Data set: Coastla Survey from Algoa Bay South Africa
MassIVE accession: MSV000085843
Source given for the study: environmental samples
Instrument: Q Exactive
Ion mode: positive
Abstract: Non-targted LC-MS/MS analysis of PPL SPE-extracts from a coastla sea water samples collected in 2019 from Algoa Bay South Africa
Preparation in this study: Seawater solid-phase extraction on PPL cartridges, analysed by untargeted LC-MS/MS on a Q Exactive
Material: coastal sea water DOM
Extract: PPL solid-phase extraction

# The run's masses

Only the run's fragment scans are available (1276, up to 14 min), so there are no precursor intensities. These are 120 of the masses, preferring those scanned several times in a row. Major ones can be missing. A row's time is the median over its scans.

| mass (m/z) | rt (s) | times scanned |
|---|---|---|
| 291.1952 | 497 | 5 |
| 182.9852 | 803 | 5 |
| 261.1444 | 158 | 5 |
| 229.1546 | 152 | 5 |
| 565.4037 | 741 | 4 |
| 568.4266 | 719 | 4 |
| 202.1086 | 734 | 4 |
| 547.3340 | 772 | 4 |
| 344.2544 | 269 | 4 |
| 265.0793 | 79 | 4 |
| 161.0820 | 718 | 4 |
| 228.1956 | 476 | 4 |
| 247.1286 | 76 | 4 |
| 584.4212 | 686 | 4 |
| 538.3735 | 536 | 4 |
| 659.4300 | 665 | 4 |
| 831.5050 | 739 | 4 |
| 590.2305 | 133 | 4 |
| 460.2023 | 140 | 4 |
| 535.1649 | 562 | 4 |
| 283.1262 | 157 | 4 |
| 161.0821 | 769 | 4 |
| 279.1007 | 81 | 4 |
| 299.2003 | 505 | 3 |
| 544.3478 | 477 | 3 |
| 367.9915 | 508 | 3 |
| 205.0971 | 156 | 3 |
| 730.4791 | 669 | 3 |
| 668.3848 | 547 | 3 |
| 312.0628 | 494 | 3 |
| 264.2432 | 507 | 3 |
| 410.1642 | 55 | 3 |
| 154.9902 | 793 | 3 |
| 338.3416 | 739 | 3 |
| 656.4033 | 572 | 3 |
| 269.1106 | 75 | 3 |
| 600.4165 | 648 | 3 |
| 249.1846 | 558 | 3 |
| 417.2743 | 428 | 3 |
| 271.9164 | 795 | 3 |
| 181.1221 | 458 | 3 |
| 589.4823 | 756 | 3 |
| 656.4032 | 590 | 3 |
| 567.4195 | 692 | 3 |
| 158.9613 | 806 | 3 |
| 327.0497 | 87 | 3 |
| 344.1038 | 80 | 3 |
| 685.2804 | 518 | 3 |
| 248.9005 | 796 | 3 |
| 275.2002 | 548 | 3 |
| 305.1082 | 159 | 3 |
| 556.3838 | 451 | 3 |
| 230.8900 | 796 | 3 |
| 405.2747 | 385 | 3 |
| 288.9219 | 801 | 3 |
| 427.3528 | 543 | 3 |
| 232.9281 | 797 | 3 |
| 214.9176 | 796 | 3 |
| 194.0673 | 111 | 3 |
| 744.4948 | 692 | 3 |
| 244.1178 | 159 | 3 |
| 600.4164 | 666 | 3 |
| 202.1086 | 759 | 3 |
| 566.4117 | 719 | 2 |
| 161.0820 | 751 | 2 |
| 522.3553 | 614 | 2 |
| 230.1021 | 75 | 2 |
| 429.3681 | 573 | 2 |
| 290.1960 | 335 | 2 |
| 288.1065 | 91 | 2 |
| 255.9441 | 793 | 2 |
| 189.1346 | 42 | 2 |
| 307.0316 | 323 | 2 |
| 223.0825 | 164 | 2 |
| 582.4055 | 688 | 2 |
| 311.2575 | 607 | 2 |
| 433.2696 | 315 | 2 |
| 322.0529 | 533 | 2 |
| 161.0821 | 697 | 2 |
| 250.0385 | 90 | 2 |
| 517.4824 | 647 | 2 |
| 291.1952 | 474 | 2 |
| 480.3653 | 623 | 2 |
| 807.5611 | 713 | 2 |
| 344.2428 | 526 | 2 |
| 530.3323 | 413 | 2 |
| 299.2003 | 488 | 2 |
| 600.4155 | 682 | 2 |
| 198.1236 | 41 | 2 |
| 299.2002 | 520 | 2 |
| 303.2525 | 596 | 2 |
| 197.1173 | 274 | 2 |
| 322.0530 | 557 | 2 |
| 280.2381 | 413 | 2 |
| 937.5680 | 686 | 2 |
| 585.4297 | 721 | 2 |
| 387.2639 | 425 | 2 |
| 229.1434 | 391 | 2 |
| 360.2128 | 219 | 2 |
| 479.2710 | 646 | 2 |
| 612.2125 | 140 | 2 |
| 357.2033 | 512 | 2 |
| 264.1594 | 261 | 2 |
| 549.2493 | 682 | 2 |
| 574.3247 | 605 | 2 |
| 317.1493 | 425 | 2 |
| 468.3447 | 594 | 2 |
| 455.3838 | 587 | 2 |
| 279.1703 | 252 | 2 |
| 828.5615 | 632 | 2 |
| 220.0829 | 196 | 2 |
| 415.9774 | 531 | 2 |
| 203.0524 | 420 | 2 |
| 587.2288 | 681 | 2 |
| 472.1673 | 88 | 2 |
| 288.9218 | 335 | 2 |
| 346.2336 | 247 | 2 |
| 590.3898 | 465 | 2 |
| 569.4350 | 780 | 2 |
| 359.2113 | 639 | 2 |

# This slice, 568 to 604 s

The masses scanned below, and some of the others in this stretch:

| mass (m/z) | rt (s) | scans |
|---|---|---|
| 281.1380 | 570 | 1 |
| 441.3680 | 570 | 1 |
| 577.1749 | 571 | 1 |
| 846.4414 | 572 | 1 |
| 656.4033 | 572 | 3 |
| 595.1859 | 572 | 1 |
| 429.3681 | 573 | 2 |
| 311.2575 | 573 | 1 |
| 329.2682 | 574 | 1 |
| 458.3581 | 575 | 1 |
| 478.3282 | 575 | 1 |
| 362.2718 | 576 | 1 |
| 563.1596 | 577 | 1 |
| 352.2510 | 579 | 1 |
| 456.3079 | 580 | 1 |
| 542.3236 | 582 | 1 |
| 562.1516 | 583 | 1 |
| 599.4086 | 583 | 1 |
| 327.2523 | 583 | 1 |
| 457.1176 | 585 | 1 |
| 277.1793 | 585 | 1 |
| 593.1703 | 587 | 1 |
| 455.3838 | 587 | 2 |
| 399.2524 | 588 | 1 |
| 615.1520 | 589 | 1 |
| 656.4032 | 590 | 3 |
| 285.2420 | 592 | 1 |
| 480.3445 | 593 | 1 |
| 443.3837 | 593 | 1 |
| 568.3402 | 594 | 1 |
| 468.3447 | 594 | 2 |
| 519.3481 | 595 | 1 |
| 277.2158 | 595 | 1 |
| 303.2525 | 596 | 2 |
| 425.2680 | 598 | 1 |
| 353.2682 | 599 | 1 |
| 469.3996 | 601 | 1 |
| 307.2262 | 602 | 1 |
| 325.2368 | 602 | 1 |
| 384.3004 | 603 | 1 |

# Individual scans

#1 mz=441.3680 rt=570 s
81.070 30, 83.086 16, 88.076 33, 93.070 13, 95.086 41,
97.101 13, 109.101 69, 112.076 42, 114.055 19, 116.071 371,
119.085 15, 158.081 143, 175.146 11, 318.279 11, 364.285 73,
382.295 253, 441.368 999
Tentative composition C25H49N2O4+.
Fragment ions:
  81.070 C6H9+
  83.086 C6H11+
  88.076 C4H10NO+
  95.086 C7H11+
  109.101 C8H13+
  112.076 C6H10NO+
  114.055 C5H8NO2+
  116.071 C5H10NO2+
  119.085 C9H11+
  158.081 C7H12NO3+
  364.285 C22H38NO3+
  382.295 C22H40NO4+ (loss of C3H9N)
  441.368 C25H49N2O4+ precursor

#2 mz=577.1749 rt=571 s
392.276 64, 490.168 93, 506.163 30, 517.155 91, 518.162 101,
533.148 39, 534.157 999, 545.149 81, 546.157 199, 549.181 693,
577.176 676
The ion is C37H25N2O5+. Another ion of the same compound would help confirm this.
Fragment ions:
  517.155 C35H21N2O3+ (loss of C2H4O2)
  518.162 C35H22N2O3+•
  534.157 C35H22N2O4+•
  545.149 C36H21N2O4+ (loss of CH4O)
  546.157 C36H22N2O4+•
  549.181 C36H25N2O4+ (loss of CO)
  577.176 C37H25N2O5+ precursor

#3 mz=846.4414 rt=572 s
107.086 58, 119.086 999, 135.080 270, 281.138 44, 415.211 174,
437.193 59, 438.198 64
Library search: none. Formula: undetermined. Small ions: 135.080 C9H11O+, 119.086 C9H11+, 107.086 C8H11+.

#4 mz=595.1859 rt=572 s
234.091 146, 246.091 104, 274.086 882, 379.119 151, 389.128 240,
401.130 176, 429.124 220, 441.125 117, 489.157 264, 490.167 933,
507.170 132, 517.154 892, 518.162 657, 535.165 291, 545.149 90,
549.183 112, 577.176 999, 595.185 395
C37H27N2O6+; most likely C37H26N2O6 as [M+H]+. No structure assigned.
Fragment ions:
  234.091 C16H12NO+
  246.091 C17H12NO+
  274.086 C18H12NO2+
  379.119 C22H19O6+
  389.128 C26H17N2O2+
  401.130 C27H17N2O2+ (loss of C10H10O4)
  429.124 C28H17N2O3+ (loss of C9H10O3)
  441.125 C29H17N2O3+ (loss of C8H10O3)
  489.157 C31H23NO5+•
  490.167 C34H22N2O2+•
  507.170 C34H23N2O3+ (loss of C3H4O3)
  517.154 C35H21N2O3+ (loss of C2H6O3)
  518.162 C32H24NO6+ (loss of C5H3N)
  535.165 C35H23N2O4+ (loss of C2H4O2)
  545.149 C36H21N2O4+
  549.183 C36H25N2O4+ (loss of CH2O2)
  577.176 C37H25N2O5+ (loss of H2O)
  595.185 C37H27N2O6+ precursor

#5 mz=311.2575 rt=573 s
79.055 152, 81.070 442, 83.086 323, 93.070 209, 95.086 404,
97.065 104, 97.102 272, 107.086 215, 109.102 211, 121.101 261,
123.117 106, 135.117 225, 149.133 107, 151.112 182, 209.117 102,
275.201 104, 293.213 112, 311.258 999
The ion is C19H35O3+.
Fragment ions:
  79.055 C6H7+
  81.070 C6H9+
  83.086 C6H11+
  93.070 C7H9+
  95.086 C7H11+
  97.065 C6H9O+
  97.102 C7H13+
  107.086 C8H11+
  109.102 C8H13+
  121.101 C9H13+ (loss of C10H22O3)
  123.117 C9H15+ (loss of C10H20O3)
  135.117 C10H15+ (loss of C9H20O3)
  149.133 C11H17+ (loss of C8H18O3)
  151.112 C10H15O+ (loss of C9H20O2)
  311.258 C19H35O3+ precursor

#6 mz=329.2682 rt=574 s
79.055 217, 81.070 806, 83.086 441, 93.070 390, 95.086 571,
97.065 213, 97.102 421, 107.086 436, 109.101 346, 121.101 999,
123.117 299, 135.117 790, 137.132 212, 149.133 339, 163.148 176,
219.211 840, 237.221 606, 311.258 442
The ion is C19H37O4+.
Fragment ions:
  79.055 C6H7+
  81.070 C6H9+
  83.086 C6H11+
  93.070 C7H9+
  95.086 C7H11+
  97.065 C6H9O+
  97.102 C7H13+
  107.086 C8H11+
  109.101 C8H13+
  121.101 C9H13+
  123.117 C9H15+
  135.117 C10H15+
  137.132 C10H17+ (loss of C9H20O4)
  149.133 C11H17+
  163.148 C12H19+
  219.211 C16H27+
  237.221 C16H29O+ (loss of C3H8O3)
  311.258 C19H35O3+ (loss of H2O)

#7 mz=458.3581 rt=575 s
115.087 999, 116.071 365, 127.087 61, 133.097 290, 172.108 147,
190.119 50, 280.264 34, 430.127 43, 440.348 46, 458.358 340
C24H48N3O5+; most likely C24H47N3O5 as [M+H]+. No structure assigned.
Fragment ions:
  115.087 C5H11N2O+
  116.071 C5H10NO2+
  127.087 C6H11N2O+
  133.097 C5H13N2O2+
  172.108 C7H14N3O2+
  190.119 C7H16N3O3+
  440.348 C24H46N3O4+ (loss of H2O)
  458.358 C24H48N3O5+ precursor
Chance of each structure for C24H47N3O5 [M+H]+:
  CCCCCCCCCCCCCCC(O)CC(=O)NCC(=O)NC(CCCN)C(=O)O (in silico) 0.22
  not listed 0.78

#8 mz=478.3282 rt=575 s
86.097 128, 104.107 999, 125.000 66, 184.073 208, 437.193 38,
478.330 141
Likely the lipid LPC O-16:2 (C24H48NO6P, [M+H]+).
Fragment ions:
  86.097 C5H12N+
  104.107 C5H14NO+
  125.000 C2H6O4P+
  184.073 C5H15NO4P+
  478.330 C24H49NO6P+ precursor

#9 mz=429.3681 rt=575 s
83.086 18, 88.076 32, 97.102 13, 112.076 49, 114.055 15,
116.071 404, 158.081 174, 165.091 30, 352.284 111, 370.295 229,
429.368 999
Tentative composition C24H49N2O4+. Class: Carboxylic acids and derivatives.
Fragment ions:
  83.086 C6H11+
  88.076 C4H10NO+
  112.076 C6H10NO+
  116.071 C5H10NO2+
  158.081 C7H12NO3+
  165.091 C10H13O2+
  352.284 C21H38NO3+
  370.295 C21H40NO4+ (loss of C3H9N)
  429.368 C24H49N2O4+ precursor

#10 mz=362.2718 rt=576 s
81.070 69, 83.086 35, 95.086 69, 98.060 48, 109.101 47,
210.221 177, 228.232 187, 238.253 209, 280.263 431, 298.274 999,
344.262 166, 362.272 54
C19H40NO3S+; most likely C19H39NO3S as [M+H]+. No structure assigned.
Fragment ions:
  81.070 C6H9+
  95.086 C7H11+
  98.060 C5H8NO+
  109.101 C8H13+
  210.221 C14H28N+ (loss of C5H12O3S)
  228.232 C14H30NO+ (loss of C5H10O2S)
  238.253 C16H32N+ (loss of C3H8O3S)
  280.263 C18H34NO+
  298.274 C18H36NO2+ (loss of CH4OS)
  344.262 C19H38NO2S+ (loss of H2O)
  362.272 C19H40NO3S+ precursor

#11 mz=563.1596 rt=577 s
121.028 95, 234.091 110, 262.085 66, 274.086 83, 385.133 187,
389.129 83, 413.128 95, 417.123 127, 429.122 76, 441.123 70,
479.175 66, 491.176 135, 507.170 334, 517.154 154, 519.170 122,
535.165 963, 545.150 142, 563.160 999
Tentative composition C36H23N2O5+.
Fragment ions:
  121.028 C7H5O2+
  234.091 C16H12NO+
  274.086 C18H12NO2+
  385.133 C27H17N2O+ (loss of C9H6O4)
  389.129 C26H17N2O2+ (loss of C10H6O3)
  413.128 C28H17N2O2+ (loss of C8H6O3)
  417.123 C27H17N2O3+ (loss of C9H6O2)
  441.123 C29H17N2O3+ (loss of C7H6O2)
  479.175 C33H23N2O2+ (loss of C3O3)
  491.176 C34H23N2O2+ (loss of C2O3)
  507.170 C34H23N2O3+ (loss of C2O2)
  517.154 C35H21N2O3+ (loss of CH2O2)
  519.170 C35H23N2O3+ (loss of CO2)
  535.165 C35H23N2O4+ (loss of CO)
  545.150 C36H21N2O4+ (loss of H2O)
  563.160 C36H23N2O5+ precursor

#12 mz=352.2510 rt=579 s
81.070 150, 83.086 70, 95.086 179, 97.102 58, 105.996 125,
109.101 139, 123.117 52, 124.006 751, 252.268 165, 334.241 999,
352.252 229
C17H38NO4S+; most likely C17H37NO4S as [M+H]+. No structure assigned.
Fragment ions:
  81.070 C6H9+
  83.086 C6H11+
  95.086 C7H11+
  97.102 C7H13+
  105.996 C2H4NO2S+
  109.101 C8H13+
  123.117 C9H15+
  124.006 C2H6NO3S+
  252.268 C17H34N+
  334.241 C17H36NO3S+ (loss of H2O)
  352.252 C17H38NO4S+ precursor

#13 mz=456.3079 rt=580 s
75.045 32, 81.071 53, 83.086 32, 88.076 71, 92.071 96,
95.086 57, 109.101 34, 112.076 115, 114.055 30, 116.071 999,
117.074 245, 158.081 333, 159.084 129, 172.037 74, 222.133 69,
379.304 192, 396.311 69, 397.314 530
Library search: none. Formula: undetermined. Small ions: 158.081 C7H12NO3+, 116.071 C5H10NO2+, 112.076 C6H10NO+, 95.086 C7H11+, 92.071 C3H10NO2+, 88.076 C4H10NO+, 81.071 C6H9+.

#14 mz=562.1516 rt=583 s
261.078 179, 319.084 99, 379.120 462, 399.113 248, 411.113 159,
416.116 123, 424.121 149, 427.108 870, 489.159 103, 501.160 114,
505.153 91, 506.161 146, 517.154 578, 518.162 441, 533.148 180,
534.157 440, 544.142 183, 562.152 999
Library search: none. Ranked ion formulas (unconfirmed): C21H28N3O15+, score 0.29. Neutral losses: H2O to 544.142, CO to 534.157, CO2 to 518.162.

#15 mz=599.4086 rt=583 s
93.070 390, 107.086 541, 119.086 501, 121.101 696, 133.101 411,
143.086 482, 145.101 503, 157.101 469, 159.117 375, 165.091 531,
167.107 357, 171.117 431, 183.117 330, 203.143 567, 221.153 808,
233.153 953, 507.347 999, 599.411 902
Tentative composition C40H55O4+.
Fragment ions:
  93.070 C7H9+
  107.086 C8H11+
  119.086 C9H11+
  121.101 C9H13+
  133.101 C10H13+
  143.086 C11H11+
  145.101 C11H13+
  157.101 C12H13+
  159.117 C12H15+
  165.091 C10H13O2+
  167.107 C10H15O2+
  171.117 C13H15+
  183.117 C14H15+
  203.143 C14H19O+
  221.153 C14H21O2+
  233.153 C15H21O2+
  507.347 C33H47O4+ (loss of C7H8)
  599.411 C40H55O4+ precursor

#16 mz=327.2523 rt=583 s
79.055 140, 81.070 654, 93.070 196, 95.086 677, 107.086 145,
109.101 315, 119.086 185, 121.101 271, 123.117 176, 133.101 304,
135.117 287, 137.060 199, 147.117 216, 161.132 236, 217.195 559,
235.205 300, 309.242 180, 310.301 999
The ion is C19H35O4+.
Fragment ions:
  79.055 C6H7+
  81.070 C6H9+
  93.070 C7H9+
  95.086 C7H11+
  107.086 C8H11+
  109.101 C8H13+
  119.086 C9H11+
  121.101 C9H13+
  123.117 C9H15+
  133.101 C10H13+
  135.117 C10H15+ (loss of C9H20O4)
  137.060 C8H9O2+
  147.117 C11H15+
  161.132 C12H17+
  217.195 C16H25+
  235.205 C16H27O+ (loss of C3H8O3)
  309.242 C19H33O3+ (loss of H2O)

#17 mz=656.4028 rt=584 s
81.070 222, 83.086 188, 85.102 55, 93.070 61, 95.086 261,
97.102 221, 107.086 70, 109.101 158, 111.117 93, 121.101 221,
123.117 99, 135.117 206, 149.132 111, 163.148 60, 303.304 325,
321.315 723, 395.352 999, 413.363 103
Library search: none. Formula: undetermined. Small ions: 163.148 C12H19+, 149.132 C11H17+, 135.117 C10H15+, 123.117 C9H15+, 121.101 C9H13+, 111.117 C8H15+, 109.101 C8H13+, 107.086 C8H11+, 97.102 C7H13+, 95.086 C7H11+, 93.070 C7H9+, 85.102 C6H13+, 83.086 C6H11+, 81.070 C6H9+.

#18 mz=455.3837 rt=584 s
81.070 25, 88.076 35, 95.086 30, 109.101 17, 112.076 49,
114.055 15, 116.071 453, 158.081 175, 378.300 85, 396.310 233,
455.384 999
The ion is C26H51N2O4+. Class: Carboxylic acids and derivatives.
Fragment ions:
  81.070 C6H9+
  88.076 C4H10NO+
  95.086 C7H11+
  112.076 C6H10NO+
  116.071 C5H10NO2+
  158.081 C7H12NO3+
  378.300 C23H40NO3+
  396.310 C23H42NO4+ (loss of C3H9N)
  455.384 C26H51N2O4+ precursor

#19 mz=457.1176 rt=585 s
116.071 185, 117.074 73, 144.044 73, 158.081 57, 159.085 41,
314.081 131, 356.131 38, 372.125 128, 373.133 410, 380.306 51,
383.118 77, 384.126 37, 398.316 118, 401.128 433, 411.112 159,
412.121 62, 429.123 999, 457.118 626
C29H17N2O4+; most likely C29H16N2O4 as [M+H]+. No structure assigned.
Fragment ions:
  144.044 C9H6NO+
  314.081 C20H12NO3+ (loss of C9H5NO)
  372.125 C26H16N2O+•
  373.133 C26H17N2O+ (loss of C3O3)
  383.118 C27H15N2O+ (loss of C2H2O3)
  401.128 C27H17N2O2+ (loss of C2O2)
  411.112 C28H15N2O2+ (loss of CH2O2)
  429.123 C28H17N2O3+ (loss of CO)
  457.118 C29H17N2O4+ precursor

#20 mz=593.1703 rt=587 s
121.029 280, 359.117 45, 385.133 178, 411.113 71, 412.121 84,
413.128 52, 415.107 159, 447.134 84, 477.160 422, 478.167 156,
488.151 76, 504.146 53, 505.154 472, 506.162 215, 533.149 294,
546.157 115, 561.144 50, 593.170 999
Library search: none. Ranked ion formulas (unconfirmed): C37H25N2O6+, score 0.44. Neutral losses: C2H4O2 to 533.149.

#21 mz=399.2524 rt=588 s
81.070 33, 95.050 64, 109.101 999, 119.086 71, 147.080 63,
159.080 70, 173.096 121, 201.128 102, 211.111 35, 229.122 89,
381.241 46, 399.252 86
The ion is C25H35O4+.
Fragment ions:
  95.050 C6H7O+
  109.101 C8H13+
  119.086 C9H11+
  147.080 C10H11O+
  159.080 C11H11O+
  173.096 C12H13O+
  201.128 C14H17O+ (loss of C11H18O3)
  229.122 C15H17O2+ (loss of C10H18O2)
  399.252 C25H35O4+ precursor

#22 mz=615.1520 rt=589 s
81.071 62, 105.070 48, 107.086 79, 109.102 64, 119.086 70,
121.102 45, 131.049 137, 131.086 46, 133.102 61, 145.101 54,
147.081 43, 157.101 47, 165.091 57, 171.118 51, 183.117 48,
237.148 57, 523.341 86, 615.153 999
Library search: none. Formula: undetermined. Small ions: 157.101 C12H13+, 145.101 C11H13+, 133.102 C10H13+, 131.086 C10H11+, 121.102 C9H13+, 119.086 C9H11+, 109.102 C8H13+, 107.086 C8H11+, 105.070 C8H9+.

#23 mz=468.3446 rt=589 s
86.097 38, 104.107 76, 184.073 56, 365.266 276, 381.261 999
The ion is C23H51NO6P+.

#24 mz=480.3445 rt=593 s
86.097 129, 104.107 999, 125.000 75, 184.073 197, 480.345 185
The ion is C24H51NO6P+.
Fragment ions:
  86.097 C5H12N+
  104.107 C5H14NO+
  125.000 C2H6O4P+
  184.073 C5H15NO4P+
  480.345 C24H51NO6P+ precursor

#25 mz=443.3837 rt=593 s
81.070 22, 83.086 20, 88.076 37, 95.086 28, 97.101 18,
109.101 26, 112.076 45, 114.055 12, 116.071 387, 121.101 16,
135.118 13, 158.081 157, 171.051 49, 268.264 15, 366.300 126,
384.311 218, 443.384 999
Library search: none. Ranked ion formulas (unconfirmed): C25H51N2O4+, score 0.76. The first would be C25H50N2O4 as [M+H]+. Under C25H51N2O4+: assigned ions: 384.311 C22H42NO4+, 366.300 C22H40NO3+, 158.081 C7H12NO3+, 121.101 C9H13+, 116.071 C5H10NO2+, 112.076 C6H10NO+, 109.101 C8H13+, 97.101 C7H13+, 95.086 C7H11+, 88.076 C4H10NO+, 83.086 C6H11+, 81.070 C6H9+. Neutral losses: C3H9N to 384.311.

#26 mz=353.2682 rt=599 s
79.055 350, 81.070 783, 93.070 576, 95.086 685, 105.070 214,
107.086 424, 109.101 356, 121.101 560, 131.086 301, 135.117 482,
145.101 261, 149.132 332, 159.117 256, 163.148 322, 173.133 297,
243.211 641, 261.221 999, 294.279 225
The ion is C21H37O4+.
Fragment ions:
  79.055 C6H7+
  81.070 C6H9+
  93.070 C7H9+
  95.086 C7H11+
  105.070 C8H9+
  107.086 C8H11+
  109.101 C8H13+
  121.101 C9H13+
  131.086 C10H11+
  135.117 C10H15+
  145.101 C11H13+
  149.132 C11H17+
  159.117 C12H15+
  163.148 C12H19+ (loss of C9H18O4)
  173.133 C13H17+
  243.211 C18H27+
  261.221 C18H29O+ (loss of C3H8O3)

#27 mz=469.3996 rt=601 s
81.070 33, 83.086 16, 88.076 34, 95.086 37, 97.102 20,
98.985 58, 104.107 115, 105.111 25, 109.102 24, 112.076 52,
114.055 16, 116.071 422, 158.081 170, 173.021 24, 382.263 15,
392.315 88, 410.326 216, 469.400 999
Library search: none. Ranked ion formulas (unconfirmed): C27H53N2O4+, score 0.80. The first would be C27H52N2O4 as [M+H]+. Under C27H53N2O4+: assigned product ions: 410.326 C24H44NO4+, 392.315 C24H42NO3+, 158.081 C7H12NO3+, 116.071 C5H10NO2+, 112.076 C6H10NO+, 109.102 C8H13+, 104.107 C5H14NO+, 97.102 C7H13+, 95.086 C7H11+, 88.076 C4H10NO+, 81.070 C6H9+. Neutral losses: C3H9N to 410.326.

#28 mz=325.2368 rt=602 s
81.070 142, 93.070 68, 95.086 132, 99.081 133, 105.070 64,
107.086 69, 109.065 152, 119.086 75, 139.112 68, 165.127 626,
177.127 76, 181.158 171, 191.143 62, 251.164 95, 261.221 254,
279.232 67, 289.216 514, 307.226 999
C19H33O4+; most likely C19H32O4 as [M+H]+. No structure assigned.
Fragment ions:
  81.070 C6H9+
  93.070 C7H9+
  95.086 C7H11+
  99.081 C6H11O+
  105.070 C8H9+
  107.086 C8H11+
  109.065 C7H9O+
  119.086 C9H11+
  139.112 C9H15O+ (loss of C10H18O3)
  165.127 C11H17O+ (loss of C8H16O3)
  177.127 C12H17O+ (loss of C7H16O3)
  181.158 C12H21O+ (loss of C7H12O3)
  191.143 C13H19O+ (loss of C6H14O3)
  251.164 C15H23O3+ (loss of C4H10O)
  261.221 C18H29O+ (loss of CH2O2 + H2O)
  279.232 C18H31O2+ (loss of CH2O2)
  289.216 C19H29O2+ (loss of 2 H2O)
  307.226 C19H31O3+ (loss of H2O)

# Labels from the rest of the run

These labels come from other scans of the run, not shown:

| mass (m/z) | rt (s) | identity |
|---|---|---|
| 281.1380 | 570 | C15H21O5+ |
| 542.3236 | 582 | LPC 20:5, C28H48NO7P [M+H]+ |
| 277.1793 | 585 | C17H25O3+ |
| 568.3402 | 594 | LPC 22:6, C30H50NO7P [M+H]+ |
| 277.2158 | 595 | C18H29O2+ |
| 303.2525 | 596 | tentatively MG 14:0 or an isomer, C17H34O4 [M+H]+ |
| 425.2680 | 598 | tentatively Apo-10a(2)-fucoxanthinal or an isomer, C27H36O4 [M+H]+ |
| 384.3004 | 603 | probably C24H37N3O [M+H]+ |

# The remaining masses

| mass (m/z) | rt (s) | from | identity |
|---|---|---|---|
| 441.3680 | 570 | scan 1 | tentatively C25H49N2O4+ |
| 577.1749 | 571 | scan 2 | probably C37H25N2O5+ |
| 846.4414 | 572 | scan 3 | no label |
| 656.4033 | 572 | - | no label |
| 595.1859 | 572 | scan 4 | probably C37H26N2O6 [M+H]+ |
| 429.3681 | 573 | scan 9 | tentatively C24H49N2O4+ |
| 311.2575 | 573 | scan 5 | C19H35O3+ |
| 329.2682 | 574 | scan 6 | C19H37O4+ |
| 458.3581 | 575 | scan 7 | probably C24H47N3O5 [M+H]+ |
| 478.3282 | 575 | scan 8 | likely LPC O-16:2, C24H48NO6P [M+H]+ |
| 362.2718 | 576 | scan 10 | probably C19H39NO3S [M+H]+ |
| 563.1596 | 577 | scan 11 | tentatively C36H23N2O5+ |
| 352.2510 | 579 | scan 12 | probably C17H37NO4S [M+H]+ |
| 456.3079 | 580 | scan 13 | no label |
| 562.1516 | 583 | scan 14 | no label |
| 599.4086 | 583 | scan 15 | tentatively C40H55O4+ |
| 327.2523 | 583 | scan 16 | C19H35O4+ |
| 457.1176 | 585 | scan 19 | probably C29H16N2O4 [M+H]+ |
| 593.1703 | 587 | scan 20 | no label |
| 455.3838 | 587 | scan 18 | C26H51N2O4+ |
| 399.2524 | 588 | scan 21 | C25H35O4+ |
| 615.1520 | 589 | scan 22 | no label |
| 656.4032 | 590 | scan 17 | no label |
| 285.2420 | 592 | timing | probably [M+H-H2O]+ of the molecule that gives 303.2525 (tentatively MG 14:0 or an isomer) |
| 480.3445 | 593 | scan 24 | C24H51NO6P+ |
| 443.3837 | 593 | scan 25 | no label |
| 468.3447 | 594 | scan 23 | probably C23H51NO6P+ |
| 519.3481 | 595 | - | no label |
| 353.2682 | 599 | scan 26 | C21H37O4+ |
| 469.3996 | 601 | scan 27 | no label |
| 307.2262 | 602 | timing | probably [M+H-H2O]+ of the molecule that gives 325.2368 (C19H32O4) |
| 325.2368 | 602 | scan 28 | probably C19H32O4 [M+H]+ |

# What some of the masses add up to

- At 596 s, 2 masses probably come from one molecule, tentatively MG 14:0 or an isomer (C17H34O4): 303.2525 [M+H]+ and 285.2420 [M+H-H2O]+.
- At 602 s, 2 masses probably come from one molecule, C19H32O4: 325.2368 [M+H]+ and 307.2262 [M+H-H2O]+.